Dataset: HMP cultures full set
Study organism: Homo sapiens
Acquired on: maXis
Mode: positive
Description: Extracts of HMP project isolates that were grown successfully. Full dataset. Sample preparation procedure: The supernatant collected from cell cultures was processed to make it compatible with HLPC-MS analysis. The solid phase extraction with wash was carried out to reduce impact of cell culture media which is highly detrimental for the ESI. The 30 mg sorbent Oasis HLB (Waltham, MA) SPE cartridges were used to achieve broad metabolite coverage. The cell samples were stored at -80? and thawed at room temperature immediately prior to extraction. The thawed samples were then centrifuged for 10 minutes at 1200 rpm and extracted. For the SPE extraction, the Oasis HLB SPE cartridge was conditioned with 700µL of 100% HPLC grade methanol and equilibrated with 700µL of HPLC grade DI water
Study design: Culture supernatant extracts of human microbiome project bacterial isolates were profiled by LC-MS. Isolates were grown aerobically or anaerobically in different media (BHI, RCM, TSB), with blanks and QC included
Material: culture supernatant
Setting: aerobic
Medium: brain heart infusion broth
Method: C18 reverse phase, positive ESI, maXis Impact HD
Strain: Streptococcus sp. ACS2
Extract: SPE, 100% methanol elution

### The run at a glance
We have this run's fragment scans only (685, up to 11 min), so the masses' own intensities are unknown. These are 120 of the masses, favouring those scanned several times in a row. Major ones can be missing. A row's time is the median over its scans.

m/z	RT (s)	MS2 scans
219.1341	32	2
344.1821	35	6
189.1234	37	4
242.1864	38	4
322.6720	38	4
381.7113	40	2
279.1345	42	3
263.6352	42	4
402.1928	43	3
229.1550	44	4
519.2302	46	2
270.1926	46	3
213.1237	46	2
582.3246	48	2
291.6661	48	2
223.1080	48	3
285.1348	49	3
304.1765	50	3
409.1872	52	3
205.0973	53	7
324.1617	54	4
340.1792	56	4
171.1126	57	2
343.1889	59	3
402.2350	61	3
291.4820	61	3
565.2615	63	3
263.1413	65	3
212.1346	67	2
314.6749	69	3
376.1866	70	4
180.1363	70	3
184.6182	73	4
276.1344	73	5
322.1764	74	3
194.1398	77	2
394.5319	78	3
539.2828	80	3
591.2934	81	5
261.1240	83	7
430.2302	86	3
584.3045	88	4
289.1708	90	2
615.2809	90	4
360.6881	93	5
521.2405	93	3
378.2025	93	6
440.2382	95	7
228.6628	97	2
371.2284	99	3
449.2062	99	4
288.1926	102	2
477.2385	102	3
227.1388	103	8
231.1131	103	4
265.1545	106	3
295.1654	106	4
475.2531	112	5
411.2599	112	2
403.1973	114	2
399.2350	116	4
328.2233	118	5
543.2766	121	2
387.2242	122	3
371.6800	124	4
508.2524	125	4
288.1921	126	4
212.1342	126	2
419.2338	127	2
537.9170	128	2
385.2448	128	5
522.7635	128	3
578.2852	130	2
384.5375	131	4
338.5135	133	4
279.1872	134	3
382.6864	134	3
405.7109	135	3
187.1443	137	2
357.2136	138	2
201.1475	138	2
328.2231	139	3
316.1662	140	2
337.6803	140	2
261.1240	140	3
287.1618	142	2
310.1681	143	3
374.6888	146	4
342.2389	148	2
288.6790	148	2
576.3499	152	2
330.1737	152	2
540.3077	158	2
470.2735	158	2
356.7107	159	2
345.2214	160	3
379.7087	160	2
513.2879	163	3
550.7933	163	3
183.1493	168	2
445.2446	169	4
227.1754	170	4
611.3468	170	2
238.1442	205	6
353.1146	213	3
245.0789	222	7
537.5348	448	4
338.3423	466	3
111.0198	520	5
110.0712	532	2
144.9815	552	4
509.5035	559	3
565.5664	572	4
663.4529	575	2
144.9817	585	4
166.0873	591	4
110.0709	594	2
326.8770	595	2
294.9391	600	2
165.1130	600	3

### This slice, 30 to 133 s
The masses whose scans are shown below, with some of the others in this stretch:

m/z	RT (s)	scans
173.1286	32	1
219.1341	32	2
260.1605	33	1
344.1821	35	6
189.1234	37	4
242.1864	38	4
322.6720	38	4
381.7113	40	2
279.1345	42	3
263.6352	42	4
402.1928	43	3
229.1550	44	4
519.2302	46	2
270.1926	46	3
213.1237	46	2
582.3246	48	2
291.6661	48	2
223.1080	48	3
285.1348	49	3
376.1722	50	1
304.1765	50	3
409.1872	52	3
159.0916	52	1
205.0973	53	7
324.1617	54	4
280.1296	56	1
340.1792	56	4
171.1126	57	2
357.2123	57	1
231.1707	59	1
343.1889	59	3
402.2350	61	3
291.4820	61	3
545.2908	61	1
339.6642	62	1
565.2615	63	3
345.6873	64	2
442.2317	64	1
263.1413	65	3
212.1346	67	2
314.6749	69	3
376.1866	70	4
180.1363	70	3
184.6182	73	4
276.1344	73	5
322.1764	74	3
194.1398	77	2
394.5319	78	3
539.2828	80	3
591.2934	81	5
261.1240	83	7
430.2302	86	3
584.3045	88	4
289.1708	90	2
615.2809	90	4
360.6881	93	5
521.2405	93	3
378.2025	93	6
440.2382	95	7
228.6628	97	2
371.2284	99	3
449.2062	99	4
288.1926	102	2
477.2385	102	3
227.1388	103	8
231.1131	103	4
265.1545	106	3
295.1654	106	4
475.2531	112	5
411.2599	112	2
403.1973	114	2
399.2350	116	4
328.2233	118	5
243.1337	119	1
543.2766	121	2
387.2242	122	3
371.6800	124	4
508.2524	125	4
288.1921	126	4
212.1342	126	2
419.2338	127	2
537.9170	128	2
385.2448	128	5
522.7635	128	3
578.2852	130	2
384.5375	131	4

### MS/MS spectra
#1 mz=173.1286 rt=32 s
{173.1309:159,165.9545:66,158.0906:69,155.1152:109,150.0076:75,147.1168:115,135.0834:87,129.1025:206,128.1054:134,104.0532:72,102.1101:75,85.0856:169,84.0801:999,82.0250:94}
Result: Composition C8H17N2O2+; not identified further. May be an in-source fragment.
Peak formulas, by exact mass: m/z 84.0801 C5H10N+ (loss of C3H7NO2) | m/z 128.1054 C7H14NO+ (loss of CH3NO) | m/z 129.1025 C6H13N2O+ (loss of C2H4O)

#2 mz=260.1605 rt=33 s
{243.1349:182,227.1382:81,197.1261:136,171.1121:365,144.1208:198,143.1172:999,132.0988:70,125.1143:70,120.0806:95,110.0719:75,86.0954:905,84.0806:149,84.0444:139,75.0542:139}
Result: C11H22N3O4+; most likely C11H21N3O4 as [M+H]+. No structure assigned.
Peak formulas, by exact mass: m/z 75.0542 C2H7N2O+ (loss of C9H15NO3) | m/z 84.0444 C4H6NO+ (loss of C7H16N2O3) | m/z 84.0806 C5H10N+ (loss of C6H12N2O4) | m/z 86.0954 C5H12N+ (loss of C6H10N2O4) | m/z 110.0719 C5H8N3+ (loss of C6H14O4) | m/z 143.1172 C7H15N2O+ (loss of C4H7NO3) | m/z 171.1121 C8H15N2O2+ (loss of C3H7NO2) | m/z 243.1349 C11H19N2O4+ (loss of NH3)
Chance of each structure for C11H21N3O4 [M+H]+: Gly-Ile-Ala, CCC(C)C(NC(=O)CN)C(=O)NC(C)C(=O)O: 9% | Gly-Ala-Ile, CCC(C)C(NC(=O)C(C)NC(=O)CN)C(=O)O: 6% | Ala-Gly-Ile, CCC(C)C(NC(=O)CNC(=O)C(C)N)C(=O)O: 4% | Gly-Leu-Ala, CC(C)CC(NC(=O)CN)C(=O)NC(C)C(=O)O: 3% | not listed: 78%

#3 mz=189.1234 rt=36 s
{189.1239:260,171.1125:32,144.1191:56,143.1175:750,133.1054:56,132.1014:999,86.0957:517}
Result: C8H17N2O3+; most likely C8H16N2O3 as [M+H]+. No structure assigned.
Peak formulas, by exact mass: m/z 86.0957 C5H12N+ (loss of C3H5NO3) | m/z 132.1014 C6H14NO2+ (loss of C2H3NO) | m/z 143.1175 C7H15N2O+ (loss of CH2O2) | m/z 189.1239 C8H17N2O3+ (precursor)
Chance of each structure for C8H16N2O3 [M+H]+: Gly-Ile, CCC(C)C(NC(=O)CN)C(=O)O: 15% | Gly-Leu, CC(C)CC(NC(=O)CN)C(=O)O: 12% | not listed: 73%

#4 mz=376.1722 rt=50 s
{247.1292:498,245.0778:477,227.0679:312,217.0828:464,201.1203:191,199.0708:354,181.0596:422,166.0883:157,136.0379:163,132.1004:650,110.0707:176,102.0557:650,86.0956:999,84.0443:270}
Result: Tentatively Glu-Asp-Ile, CCC(C)C(NC(=O)C(CC(=O)O)NC(=O)C(N)CCC(=O)O)C(=O)O or a related isomer (C15H25N3O8, [M+H]+). Class: Polypeptides.
Peak formulas, by exact mass: m/z 84.0443 C4H6NO+ | m/z 86.0956 C5H12N+ | m/z 102.0557 C4H8NO2+ | m/z 110.0707 C5H8N3+ | m/z 132.1004 C6H14NO2+ | m/z 136.0379 C7H6NO2+ | m/z 181.0596 C8H9N2O3+ (loss of C7H17NO5) | m/z 199.0708 C8H11N2O4+ (loss of C7H15NO4) | m/z 217.0828 C8H13N2O5+ (loss of C7H13NO3) | m/z 245.0778 C9H13N2O6+ (loss of C6H13NO2) | m/z 247.1292 C10H19N2O5+ (loss of C5H7NO3)
Chance of each structure for C15H25N3O8 [M+H]+: Glu-Asp-Ile, CCC(C)C(NC(=O)C(CC(=O)O)NC(=O)C(N)CCC(=O)O)C(=O)O: 28% | Glu-Asp-Leu, CC(C)CC(NC(=O)C(CC(=O)O)NC(=O)C(N)CCC(=O)O)C(=O)O: 5% | not listed: 67%

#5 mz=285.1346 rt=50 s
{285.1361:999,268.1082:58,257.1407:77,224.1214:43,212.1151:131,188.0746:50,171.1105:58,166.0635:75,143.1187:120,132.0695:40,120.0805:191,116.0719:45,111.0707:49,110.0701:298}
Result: Tentatively CYCLO(-HIS-PHE), O=C1NC(Cc2cnc[nH]2)C(=O)NC1Cc1ccccc1 or a related isomer (C15H16N4O2, [M+H]+).
Peak formulas, by exact mass: m/z 110.0701 C5H8N3+ (loss of C10H9NO2) | m/z 166.0635 C12H8N+ (loss of C3H9N3O2) | m/z 257.1407 C14H17N4O+ (loss of CO) | m/z 268.1082 C15H14N3O2+ (loss of NH3) | m/z 285.1361 C15H17N4O2+ (precursor)

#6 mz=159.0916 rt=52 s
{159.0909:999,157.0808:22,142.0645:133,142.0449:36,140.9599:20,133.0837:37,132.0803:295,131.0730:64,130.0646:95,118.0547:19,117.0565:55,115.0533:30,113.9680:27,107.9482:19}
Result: C10H11N2+; most likely C10H10N2 as [M+H]+. No structure assigned.
Peak formulas, by exact mass: m/z 115.0533 C9H7+ (loss of CH4N2) | m/z 117.0565 C8H7N+• | m/z 130.0646 C9H8N+ (loss of CH3N) | m/z 131.0730 C9H9N+• | m/z 132.0803 C9H10N+ (loss of HCN) | m/z 142.0645 C10H8N+ (loss of NH3) | m/z 159.0909 C10H11N2+ (precursor)
Chance of each structure for C10H10N2 [M+H]+: 1,2,3,4-tetrahydropyrrolo[2,3-b]indole, c1ccc2c3c([nH]c2c1)NCC3: 14% | not listed: 86%

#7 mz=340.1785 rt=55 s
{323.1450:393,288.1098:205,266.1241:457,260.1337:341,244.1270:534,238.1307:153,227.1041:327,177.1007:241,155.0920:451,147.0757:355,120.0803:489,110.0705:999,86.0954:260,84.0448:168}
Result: Tentatively Alogliptin, Cn1c(=O)cc(N2CCCC(N)C2)n(Cc2ccccc2C#N)c1=O or a related isomer (C18H21N5O2, [M+H]+). This scan alone may not settle the call.
Peak formulas, by exact mass: m/z 84.0448 C4H6NO+ | m/z 86.0954 C5H12N+ | m/z 110.0705 C5H8N3+ | m/z 155.0920 C6H11N4O+ (loss of C12H11NO) | m/z 227.1041 C13H13N3O+• | m/z 238.1307 C10H16N5O2+ (loss of C8H6)
Chance of each structure for C18H21N5O2 [M+H]+: Alogliptin, Cn1c(=O)cc(N2CCCC(N)C2)n(Cc2ccccc2C#N)c1=O: 38% | not listed: 62%

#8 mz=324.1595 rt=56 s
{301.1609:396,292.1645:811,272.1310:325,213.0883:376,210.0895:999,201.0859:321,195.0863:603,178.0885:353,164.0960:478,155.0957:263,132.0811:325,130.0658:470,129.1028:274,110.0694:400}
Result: Tentative composition C20H22NO3+. Some main peaks are unassigned, so the spectrum may be mixed.

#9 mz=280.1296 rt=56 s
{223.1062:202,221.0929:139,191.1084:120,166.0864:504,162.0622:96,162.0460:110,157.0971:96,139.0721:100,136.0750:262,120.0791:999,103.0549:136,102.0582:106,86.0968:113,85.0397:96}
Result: C13H18N3O4+; most likely C13H17N3O4 as [M+H]+. No structure assigned. This scan alone may not settle the call.
Peak formulas, by exact mass: m/z 85.0397 C3H5N2O+ (loss of C10H13NO3) | m/z 86.0968 C5H12N+ (loss of C8H6N2O4) | m/z 103.0549 C8H7+ (loss of C5H11N3O4) | m/z 136.0750 C8H10NO+ (loss of C5H8N2O3) | m/z 139.0721 C3H11N2O4+ (loss of C10H7N) | m/z 157.0971 C7H13N2O2+ (loss of C6H5NO2) | m/z 166.0864 C9H12NO2+ (loss of C4H6N2O2) | m/z 221.0929 C11H13N2O3+ (loss of C2H5NO) | m/z 223.1062 C11H15N2O3+ (loss of C2H3NO)
Chance of each structure for C13H17N3O4 [M+H]+: Gly-Gly-Phe, NCC(=O)NCC(=O)NC(Cc1ccccc1)C(=O)O: 11% | asparaginyl-phenylalanine, NC(=O)CC(N)C(=O)NC(Cc1ccccc1)C(=O)O: 5% | not listed: 84%

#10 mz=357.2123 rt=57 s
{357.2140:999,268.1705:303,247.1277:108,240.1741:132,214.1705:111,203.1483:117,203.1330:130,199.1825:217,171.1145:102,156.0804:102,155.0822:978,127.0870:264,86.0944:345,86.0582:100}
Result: Tentative composition C16H29N4O5+. This scan alone may not settle the call.
Peak formulas, by exact mass: m/z 127.0870 C6H11N2O+ | m/z 155.0822 C7H11N2O2+ | m/z 156.0804 C11H10N+ | m/z 203.1483 C8H19N4O2+ (loss of C8H10O3) | m/z 247.1277 C10H19N2O5+ (loss of C6H10N2) | m/z 357.2140 C16H29N4O5+ (precursor)

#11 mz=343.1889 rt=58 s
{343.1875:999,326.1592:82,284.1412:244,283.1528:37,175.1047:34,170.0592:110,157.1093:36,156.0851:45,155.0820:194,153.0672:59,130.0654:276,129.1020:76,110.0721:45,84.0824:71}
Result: Tentatively NC(N)=NCCCC1NC(=O)C(Cc2c[nH]c3ccccc23)NC1=O or a related isomer (C17H22N6O2, [M+H]+). This scan alone may not settle the call.
Peak formulas, by exact mass: m/z 129.1020 C6H13N2O+ | m/z 130.0654 C9H8N+ | m/z 155.0820 C7H11N2O2+ (loss of C10H12N4) | m/z 170.0592 C11H8NO+ (loss of C6H15N5O) | m/z 283.1528 C16H19N4O+ (loss of CH4N2O) | m/z 326.1592 C17H20N5O2+ (loss of NH3) | m/z 343.1875 C17H23N6O2+ (precursor)

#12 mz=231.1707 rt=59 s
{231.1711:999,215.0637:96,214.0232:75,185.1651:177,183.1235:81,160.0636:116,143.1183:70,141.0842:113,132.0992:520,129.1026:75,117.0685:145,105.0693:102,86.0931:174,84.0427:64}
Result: Composition C11H23N2O3+; not identified further. This scan alone may not settle the call.

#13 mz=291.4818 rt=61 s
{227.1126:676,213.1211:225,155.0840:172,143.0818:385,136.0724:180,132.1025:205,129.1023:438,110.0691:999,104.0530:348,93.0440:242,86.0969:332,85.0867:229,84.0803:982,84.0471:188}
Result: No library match. No confident formula. Fragments with one fitting formula: 86.0969 C5H12N+, 84.0803 C5H10N+.

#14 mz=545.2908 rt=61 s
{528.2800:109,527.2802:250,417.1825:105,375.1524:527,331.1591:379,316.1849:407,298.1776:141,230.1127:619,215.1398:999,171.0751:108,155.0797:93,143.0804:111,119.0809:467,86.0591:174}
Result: C23H41N6O9+; most likely C23H40N6O9 as [M+H]+. No structure assigned.
Peak formulas, by exact mass: m/z 86.0591 C4H8NO+ | m/z 119.0809 C4H11N2O2+ | m/z 143.0804 C6H11N2O2+ | m/z 171.0751 C7H11N2O3+ | m/z 215.1398 C10H19N2O3+ | m/z 230.1127 C9H16N3O4+ | m/z 316.1849 C14H26N3O5+ | m/z 331.1591 C13H23N4O6+ | m/z 375.1524 C14H23N4O8+ (loss of C9H18N2O) | m/z 417.1825 C18H29N2O9+ (loss of C5H12N4) | m/z 527.2802 C23H39N6O8+ (loss of H2O)

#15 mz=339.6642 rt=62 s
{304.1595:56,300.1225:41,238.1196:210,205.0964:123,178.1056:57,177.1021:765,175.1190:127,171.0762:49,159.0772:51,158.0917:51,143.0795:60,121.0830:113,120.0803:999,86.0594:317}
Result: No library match. No confident formula. Fragments with one fitting formula: 86.0594 C4H8NO+.

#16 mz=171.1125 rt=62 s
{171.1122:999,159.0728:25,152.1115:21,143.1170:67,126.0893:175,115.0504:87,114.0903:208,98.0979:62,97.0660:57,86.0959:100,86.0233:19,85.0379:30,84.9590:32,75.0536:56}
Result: C8H15N2O2+; most likely C8H14N2O2 as [M+H]+. No structure assigned. Class: Carboxylic acids and derivatives. This scan alone may not settle the call.
Peak formulas, by exact mass: m/z 86.0233 C3H4NO2+ (loss of C5H11N) | m/z 86.0959 C5H12N+ (loss of C3H3NO2) | m/z 114.0903 C6H12NO+ (loss of C2H3NO) | m/z 115.0504 C4H7N2O2+ (loss of C4H8) | m/z 143.1170 C7H15N2O+ (loss of CO) | m/z 171.1122 C8H15N2O2+ (precursor)
Chance of each structure for C8H14N2O2 [M+H]+: CCC(C)C1NC(=O)CNC1=O: 11% | 3-(2-methylpropyl)piperazine-2,5-dione, CC(C)CC1NC(=O)CNC1=O: 10% | 3,3-diethylpiperazine-2,5-dione, CCC1(CC)NC(=O)CNC1=O: 10% | 5,5-diethyl-1,3-diazinane-4,6-dione, CCC1(CC)C(=O)NCNC1=O: 4% | not listed: 65%

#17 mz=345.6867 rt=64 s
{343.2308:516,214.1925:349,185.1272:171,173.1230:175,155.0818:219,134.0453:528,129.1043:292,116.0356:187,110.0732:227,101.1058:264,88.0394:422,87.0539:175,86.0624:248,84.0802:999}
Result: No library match. No confident formula. Fragments with one fitting formula: 101.1058 C5H13N2+, 88.0394 C3H6NO2+, 87.0539 C3H7N2O+, 84.0802 C5H10N+.

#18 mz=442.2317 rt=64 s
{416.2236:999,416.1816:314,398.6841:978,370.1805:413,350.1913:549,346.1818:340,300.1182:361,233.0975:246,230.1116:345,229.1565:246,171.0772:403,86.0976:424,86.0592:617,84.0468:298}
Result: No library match. No confident formula. Fragments with one fitting formula: 86.0592 C4H8NO+.

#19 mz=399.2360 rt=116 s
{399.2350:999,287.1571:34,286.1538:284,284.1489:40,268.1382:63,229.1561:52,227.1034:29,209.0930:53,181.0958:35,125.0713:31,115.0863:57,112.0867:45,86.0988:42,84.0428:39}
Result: C17H31N6O5+; most likely C17H30N6O5 as [M+H]+. No structure assigned. This scan alone may not settle the call.
Peak formulas, by exact mass: m/z 112.0867 C5H10N3+ | m/z 115.0863 C5H11N2O+ | m/z 125.0713 C6H9N2O+ | m/z 181.0958 C9H13N2O2+ | m/z 209.0930 C10H13N2O3+ (loss of C7H18N4O2) | m/z 227.1034 C10H15N2O4+ (loss of C7H16N4O) | m/z 229.1561 C14H19N3+• | m/z 268.1382 C11H18N5O3+ (loss of C6H13NO2) | m/z 286.1538 C16H20N3O2+ | m/z 399.2350 C17H31N6O5+ (precursor)

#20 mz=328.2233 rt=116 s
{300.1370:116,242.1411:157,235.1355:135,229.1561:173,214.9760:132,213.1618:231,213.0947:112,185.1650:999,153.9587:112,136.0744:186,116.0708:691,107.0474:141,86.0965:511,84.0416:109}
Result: C16H30N3O4+; most likely C16H29N3O4 as [M+H]+. No structure assigned.
Peak formulas, by exact mass: m/z 86.0965 C5H12N+ | m/z 107.0474 C5H5N3+• | m/z 116.0708 C5H10NO2+ | m/z 136.0744 C8H10NO+ (loss of C8H20N2O3) | m/z 185.1650 C10H21N2O+ (loss of C6H9NO3) | m/z 229.1561 C14H19N3+• | m/z 242.1411 C15H18N2O+•
Chance of each structure for C16H29N3O4 [M+H]+: Val-Leu-Pro, CC(C)CC(NC(=O)C(N)C(C)C)C(=O)N1CCCC1C(=O)O: 14% | Ile-Val-Pro, CCC(C)C(N)C(=O)NC(C(=O)N1CCCC1C(=O)O)C(C)C: 14% | Leu-Val-Pro, CC(C)CC(N)C(=O)NC(C(=O)N1CCCC1C(=O)O)C(C)C: 12% | Val-Ile-Pro, CCC(C)C(NC(=O)C(N)C(C)C)C(=O)N1CCCC1C(=O)O: 12% | not listed: 48%

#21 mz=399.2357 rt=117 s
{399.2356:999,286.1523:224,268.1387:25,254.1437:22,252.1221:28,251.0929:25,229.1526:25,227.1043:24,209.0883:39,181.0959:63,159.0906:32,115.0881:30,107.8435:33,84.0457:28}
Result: C17H31N6O5+; most likely C17H30N6O5 as [M+H]+. No structure assigned. This scan alone may not settle the call.
Peak formulas, by exact mass: m/z 159.0906 C10H11N2+ | m/z 181.0959 C9H13N2O2+ | m/z 209.0883 C5H13N4O5+ (loss of C12H18N2) | m/z 254.1437 C7H20N5O5+ (loss of C10H11N) | m/z 268.1387 C11H18N5O3+ (loss of C6H13NO2) | m/z 399.2356 C17H31N6O5+ (precursor)

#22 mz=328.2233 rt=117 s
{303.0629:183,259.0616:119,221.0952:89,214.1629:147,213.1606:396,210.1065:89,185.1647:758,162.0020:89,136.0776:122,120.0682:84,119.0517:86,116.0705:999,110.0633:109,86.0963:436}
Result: C16H30N3O4+; most likely C16H29N3O4 as [M+H]+. No structure assigned.
Peak formulas, by exact mass: m/z 86.0963 C5H12N+ | m/z 116.0705 C5H10NO2+ | m/z 185.1647 C10H21N2O+ (loss of C6H9NO3) | m/z 213.1606 C11H21N2O2+ (loss of C5H9NO2)
Chance of each structure for C16H29N3O4 [M+H]+: Ile-Val-Pro, CCC(C)C(N)C(=O)NC(C(=O)N1CCCC1C(=O)O)C(C)C: 19% | Leu-Val-Pro, CC(C)CC(N)C(=O)NC(C(=O)N1CCCC1C(=O)O)C(C)C: 15% | Val-Ile-Pro, CCC(C)C(NC(=O)C(N)C(C)C)C(=O)N1CCCC1C(=O)O: 15% | Val-Leu-Pro, CC(C)CC(NC(=O)C(N)C(C)C)C(=O)N1CCCC1C(=O)O: 6% | not listed: 45%

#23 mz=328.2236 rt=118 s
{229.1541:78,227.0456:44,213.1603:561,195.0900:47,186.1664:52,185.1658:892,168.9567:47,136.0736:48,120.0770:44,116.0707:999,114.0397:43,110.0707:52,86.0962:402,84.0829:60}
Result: C16H30N3O4+; most likely C16H29N3O4 as [M+H]+. No structure assigned. Class: Carboxylic acids and derivatives.
Peak formulas, by exact mass: m/z 86.0962 C5H12N+ | m/z 110.0707 C5H8N3+ | m/z 116.0707 C5H10NO2+ | m/z 185.1658 C10H21N2O+ (loss of C6H9NO3) | m/z 213.1603 C11H21N2O2+ (loss of C5H9NO2) | m/z 229.1541 C11H21N2O3+ (loss of C5H9NO)
Chance of each structure for C16H29N3O4 [M+H]+: Val-Leu-Pro, CC(C)CC(NC(=O)C(N)C(C)C)C(=O)N1CCCC1C(=O)O: 29% | Val-Ile-Pro, CCC(C)C(NC(=O)C(N)C(C)C)C(=O)N1CCCC1C(=O)O: 14% | Ile-Val-Pro, CCC(C)C(N)C(=O)NC(C(=O)N1CCCC1C(=O)O)C(C)C: 6% | Leu-Val-Pro, CC(C)CC(N)C(=O)NC(C(=O)N1CCCC1C(=O)O)C(C)C: 5% | not listed: 46%

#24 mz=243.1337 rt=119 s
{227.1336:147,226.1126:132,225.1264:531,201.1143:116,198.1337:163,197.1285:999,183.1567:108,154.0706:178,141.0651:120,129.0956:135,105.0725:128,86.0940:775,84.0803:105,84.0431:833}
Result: C11H19N2O4+; most likely C11H18N2O4 as [M+H]+. No structure assigned.

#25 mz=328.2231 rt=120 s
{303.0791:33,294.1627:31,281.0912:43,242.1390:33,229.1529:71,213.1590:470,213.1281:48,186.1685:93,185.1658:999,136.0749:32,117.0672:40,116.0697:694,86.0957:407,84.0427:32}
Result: C16H30N3O4+; most likely C16H29N3O4 as [M+H]+. No structure assigned. Class: Carboxylic acids and derivatives.
Peak formulas, by exact mass: m/z 86.0957 C5H12N+ | m/z 116.0697 C5H10NO2+ | m/z 185.1658 C10H21N2O+ (loss of C6H9NO3) | m/z 213.1281 C15H17O+ | m/z 213.1590 C11H21N2O2+ (loss of C5H9NO2) | m/z 229.1529 C11H21N2O3+ (loss of C5H9NO)
Chance of each structure for C16H29N3O4 [M+H]+: Val-Leu-Pro, CC(C)CC(NC(=O)C(N)C(C)C)C(=O)N1CCCC1C(=O)O: 29% | Val-Ile-Pro, CCC(C)C(NC(=O)C(N)C(C)C)C(=O)N1CCCC1C(=O)O: 14% | Ile-Val-Pro, CCC(C)C(N)C(=O)NC(C(=O)N1CCCC1C(=O)O)C(C)C: 6% | Leu-Val-Pro, CC(C)CC(N)C(=O)NC(C(=O)N1CCCC1C(=O)O)C(C)C: 5% | not listed: 46%

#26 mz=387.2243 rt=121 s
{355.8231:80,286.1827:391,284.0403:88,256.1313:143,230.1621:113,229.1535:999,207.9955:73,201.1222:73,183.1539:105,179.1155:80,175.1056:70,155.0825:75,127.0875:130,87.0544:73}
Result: C17H31N4O6+; most likely C17H30N4O6 as [M+H]+. No structure assigned. This scan alone may not settle the call.
Peak formulas, by exact mass: m/z 87.0544 C3H7N2O+ | m/z 127.0875 C6H11N2O+ | m/z 201.1222 C9H17N2O3+ (loss of C8H14N2O3) | m/z 229.1535 C11H21N2O3+ (loss of C6H10N2O3)

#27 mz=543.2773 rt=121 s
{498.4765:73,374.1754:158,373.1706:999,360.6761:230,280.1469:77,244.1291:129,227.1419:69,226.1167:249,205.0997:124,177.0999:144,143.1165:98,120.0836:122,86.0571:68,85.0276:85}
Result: C23H39N6O9+; most likely C23H38N6O9 as [M+H]+. No structure assigned. This scan alone may not settle the call.
Peak formulas, by exact mass: m/z 85.0276 C4H5O2+ | m/z 205.0997 C16H13+ | m/z 227.1419 C16H19O+ | m/z 244.1291 C10H18N3O4+ | m/z 373.1706 C15H25N4O7+ (loss of C8H14N2O2)
Chance of each structure for C23H38N6O9 [M+H]+: CCC(C)C(NC(=O)CN)C(=O)N1CCCC1C(=O)NC(CCC(N)=O)C(=O)NC(CCC(=O)O)C(=O)O (in silico): 11% | CC(C)CC(NC(=O)CN)C(=O)N1CCCC1C(=O)NC(CCC(N)=O)C(=O)NC(CCC(=O)O)C(=O)O (in silico): 9% | not listed: 80%

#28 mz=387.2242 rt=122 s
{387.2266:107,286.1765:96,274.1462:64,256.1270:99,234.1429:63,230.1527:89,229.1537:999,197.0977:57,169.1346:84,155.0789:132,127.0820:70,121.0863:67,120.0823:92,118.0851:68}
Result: Tentative composition C17H31N4O6+.
Peak formulas, by exact mass: m/z 118.0851 C5H12NO2+ | m/z 121.0863 C5H13O3+ | m/z 229.1537 C11H21N2O3+ (loss of C6H10N2O3) | m/z 230.1527 C15H20NO+ | m/z 234.1429 C9H20N3O4+ (loss of C8H11NO2) | m/z 256.1270 C11H18N3O4+ (loss of C6H13NO2) | m/z 286.1765 C13H24N3O4+ (loss of C4H7NO2)
Chance of each structure for C17H30N4O6 [M+H]+: CCC(C)C(NC(=O)C1CCCN1C(=O)C(N)C(O)CCC(N)=O)C(=O)O (in silico): 4% | CCC(C)C(NC(=O)C1CCCN1C(=O)C(NC(=O)CN)C(C)O)C(=O)O (in silico): 3% | CCC(C)C(NC(=O)C1CCCN1C(=O)CNC(=O)C(N)C(C)O)C(=O)O (in silico): 3% | not listed: 90%

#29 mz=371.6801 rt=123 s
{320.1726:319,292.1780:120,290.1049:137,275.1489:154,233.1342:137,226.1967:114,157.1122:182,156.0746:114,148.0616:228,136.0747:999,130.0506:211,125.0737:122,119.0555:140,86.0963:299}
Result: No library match. No confident formula. Fragments with one fitting formula: 86.0963 C5H12N+.

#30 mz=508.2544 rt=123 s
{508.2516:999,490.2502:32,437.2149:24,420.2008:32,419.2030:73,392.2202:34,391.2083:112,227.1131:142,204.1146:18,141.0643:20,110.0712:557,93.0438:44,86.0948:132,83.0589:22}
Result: C22H34N7O7+; most likely C22H33N7O7 as [M+H]+. No structure assigned. Class: Polypeptides.
Peak formulas, by exact mass: m/z 93.0438 C5H5N2+ | m/z 110.0712 C5H8N3+ | m/z 391.2083 C18H27N6O4+ (loss of C4H7NO3) | m/z 392.2202 C21H26N7O+ | m/z 419.2030 C19H27N6O5+ (loss of C3H7NO2) | m/z 420.2008 C18H26N7O5+ (loss of C4H8O2) | m/z 437.2149 C19H29N6O6+ (loss of C3H5NO) | m/z 508.2516 C22H34N7O7+ (precursor)
Chance of each structure for C22H33N7O7 [M+H]+: CCC(C)C(NC(=O)CNC(=O)C1CCC(=O)N1)C(=O)NC(Cc1cnc[nH]1)C(=O)NC(C)C(=O)O (in silico): 21% | not listed: 79%

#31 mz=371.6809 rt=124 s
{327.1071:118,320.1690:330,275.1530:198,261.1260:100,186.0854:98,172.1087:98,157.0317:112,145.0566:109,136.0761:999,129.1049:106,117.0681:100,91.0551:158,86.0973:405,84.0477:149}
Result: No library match. No confident formula. Fragments with one fitting formula: 136.0761 C8H10NO+, 91.0551 C7H7+, 86.0973 C5H12N+.

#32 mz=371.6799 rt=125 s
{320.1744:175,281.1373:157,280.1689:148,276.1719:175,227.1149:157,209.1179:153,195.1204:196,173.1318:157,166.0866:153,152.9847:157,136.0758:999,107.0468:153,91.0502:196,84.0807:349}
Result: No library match. No confident formula. Fragments with one fitting formula: 84.0807 C5H10N+.

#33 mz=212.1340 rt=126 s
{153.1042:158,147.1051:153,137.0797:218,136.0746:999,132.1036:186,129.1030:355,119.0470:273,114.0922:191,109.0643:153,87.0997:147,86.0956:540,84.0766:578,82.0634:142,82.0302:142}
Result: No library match. No confident formula.

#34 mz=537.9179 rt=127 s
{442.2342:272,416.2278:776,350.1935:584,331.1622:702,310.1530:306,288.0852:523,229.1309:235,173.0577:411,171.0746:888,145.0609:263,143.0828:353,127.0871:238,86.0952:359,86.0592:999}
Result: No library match. No confident formula. Fragments with one fitting formula: 127.0871 C6H11N2O+, 86.0952 C5H12N+, 86.0592 C4H8NO+.

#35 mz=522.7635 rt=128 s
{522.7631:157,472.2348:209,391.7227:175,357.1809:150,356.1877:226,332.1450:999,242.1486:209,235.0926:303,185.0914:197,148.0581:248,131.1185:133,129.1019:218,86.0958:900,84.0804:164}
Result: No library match. No confident formula. Fragments with one fitting formula: 131.1185 C6H15N2O+, 86.0958 C5H12N+, 84.0804 C5H10N+.

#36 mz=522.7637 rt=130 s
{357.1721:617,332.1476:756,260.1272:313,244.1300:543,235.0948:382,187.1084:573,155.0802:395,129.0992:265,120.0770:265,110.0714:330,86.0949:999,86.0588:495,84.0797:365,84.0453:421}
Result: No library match. No confident formula. Fragments with one fitting formula: 86.0588 C4H8NO+, 84.0797 C5H10N+, 84.0453 C4H6NO+.

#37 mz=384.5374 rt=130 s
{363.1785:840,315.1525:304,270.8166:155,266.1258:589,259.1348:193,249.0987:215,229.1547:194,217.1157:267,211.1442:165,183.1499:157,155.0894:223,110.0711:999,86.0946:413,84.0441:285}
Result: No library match. No confident formula. Fragments with one fitting formula: 84.0441 C4H6NO+.

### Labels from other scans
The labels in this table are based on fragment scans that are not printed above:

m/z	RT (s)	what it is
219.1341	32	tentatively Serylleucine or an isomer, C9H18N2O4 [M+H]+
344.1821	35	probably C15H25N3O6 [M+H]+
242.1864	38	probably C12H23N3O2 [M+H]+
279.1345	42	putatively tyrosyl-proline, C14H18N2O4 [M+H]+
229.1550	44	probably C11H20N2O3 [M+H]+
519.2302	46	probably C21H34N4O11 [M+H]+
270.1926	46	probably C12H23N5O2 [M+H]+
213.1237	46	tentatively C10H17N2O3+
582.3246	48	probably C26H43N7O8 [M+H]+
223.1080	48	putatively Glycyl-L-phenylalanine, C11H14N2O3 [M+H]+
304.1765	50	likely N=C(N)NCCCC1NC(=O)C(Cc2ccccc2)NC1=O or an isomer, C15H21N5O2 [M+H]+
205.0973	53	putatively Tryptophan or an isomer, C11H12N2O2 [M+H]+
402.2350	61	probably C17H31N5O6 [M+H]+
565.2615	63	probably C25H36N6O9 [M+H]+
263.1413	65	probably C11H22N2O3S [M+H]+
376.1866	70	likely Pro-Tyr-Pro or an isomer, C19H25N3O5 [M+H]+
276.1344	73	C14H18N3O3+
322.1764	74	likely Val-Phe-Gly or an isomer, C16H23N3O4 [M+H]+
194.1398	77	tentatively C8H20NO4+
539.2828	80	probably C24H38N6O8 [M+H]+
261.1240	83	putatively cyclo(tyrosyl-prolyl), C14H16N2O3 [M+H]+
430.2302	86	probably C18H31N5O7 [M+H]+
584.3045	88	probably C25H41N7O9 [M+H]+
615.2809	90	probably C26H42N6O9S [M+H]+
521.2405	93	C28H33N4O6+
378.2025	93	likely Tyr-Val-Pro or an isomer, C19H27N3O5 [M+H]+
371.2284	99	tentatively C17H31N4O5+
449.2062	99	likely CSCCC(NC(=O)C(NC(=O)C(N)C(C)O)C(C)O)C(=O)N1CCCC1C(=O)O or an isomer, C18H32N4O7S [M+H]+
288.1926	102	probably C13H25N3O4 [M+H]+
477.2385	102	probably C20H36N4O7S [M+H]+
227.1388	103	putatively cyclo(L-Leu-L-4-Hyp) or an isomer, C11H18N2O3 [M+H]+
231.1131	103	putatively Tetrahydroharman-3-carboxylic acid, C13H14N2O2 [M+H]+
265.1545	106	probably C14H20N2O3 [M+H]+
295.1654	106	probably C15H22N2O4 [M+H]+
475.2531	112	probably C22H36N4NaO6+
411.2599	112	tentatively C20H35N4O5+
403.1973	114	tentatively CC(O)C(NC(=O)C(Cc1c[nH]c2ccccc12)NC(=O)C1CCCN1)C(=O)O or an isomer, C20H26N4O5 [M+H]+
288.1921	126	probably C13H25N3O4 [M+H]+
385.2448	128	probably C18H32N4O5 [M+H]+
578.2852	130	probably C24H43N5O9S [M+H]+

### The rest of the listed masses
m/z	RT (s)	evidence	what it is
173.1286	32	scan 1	C8H17N2O2+
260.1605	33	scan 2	probably C11H21N3O4 [M+H]+
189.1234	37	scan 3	probably C8H16N2O3 [M+H]+
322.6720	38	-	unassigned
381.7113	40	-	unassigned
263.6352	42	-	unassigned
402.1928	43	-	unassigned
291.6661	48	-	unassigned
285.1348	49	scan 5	tentatively CYCLO(-HIS-PHE) or an isomer, C15H16N4O2 [M+H]+
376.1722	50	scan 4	tentatively Glu-Asp-Ile or an isomer, C15H25N3O8 [M+H]+
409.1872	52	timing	probably [2M+H]+ of the molecule that gives 205.0973 (putatively Tryptophan or an isomer)
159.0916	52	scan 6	probably C10H10N2 [M+H]+
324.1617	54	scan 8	tentatively C20H22NO3+ (the spectrum may be mixed)
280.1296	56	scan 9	probably C13H17N3O4 [M+H]+
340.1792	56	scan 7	tentatively Alogliptin or an isomer, C18H21N5O2 [M+H]+
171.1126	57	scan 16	probably C8H14N2O2 [M+H]+
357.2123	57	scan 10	tentatively C16H29N4O5+
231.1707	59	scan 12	probably C11H23N2O3+
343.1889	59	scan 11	tentatively NC(N)=NCCCC1NC(=O)C(Cc2c[nH]c3ccccc23)NC1=O or an isomer, C17H22N6O2 [M+H]+
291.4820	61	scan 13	unassigned
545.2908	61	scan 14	probably C23H40N6O9 [M+H]+
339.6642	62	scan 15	unassigned
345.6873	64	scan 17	unassigned
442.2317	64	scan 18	unassigned
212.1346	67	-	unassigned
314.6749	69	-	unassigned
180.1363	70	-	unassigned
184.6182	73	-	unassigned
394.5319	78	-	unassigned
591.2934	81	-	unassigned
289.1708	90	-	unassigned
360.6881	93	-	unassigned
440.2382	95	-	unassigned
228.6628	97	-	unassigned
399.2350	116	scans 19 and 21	probably C17H30N6O5 [M+H]+
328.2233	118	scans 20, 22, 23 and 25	probably C16H29N3O4 [M+H]+
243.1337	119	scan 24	probably C11H18N2O4 [M+H]+
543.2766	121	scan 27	probably C23H38N6O9 [M+H]+
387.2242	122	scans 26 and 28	probably C17H30N4O6 [M+H]+
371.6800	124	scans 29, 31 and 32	unassigned
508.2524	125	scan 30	probably C22H33N7O7 [M+H]+
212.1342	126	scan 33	unassigned
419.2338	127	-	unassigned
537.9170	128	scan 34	unassigned
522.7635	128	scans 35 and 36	unassigned
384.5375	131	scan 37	unassigned

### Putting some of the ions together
- At 53 s, 2 masses probably come from one molecule, putatively Tryptophan or an isomer (C11H12N2O2): 205.0973 [M+H]+ and 409.1872 [2M+H]+.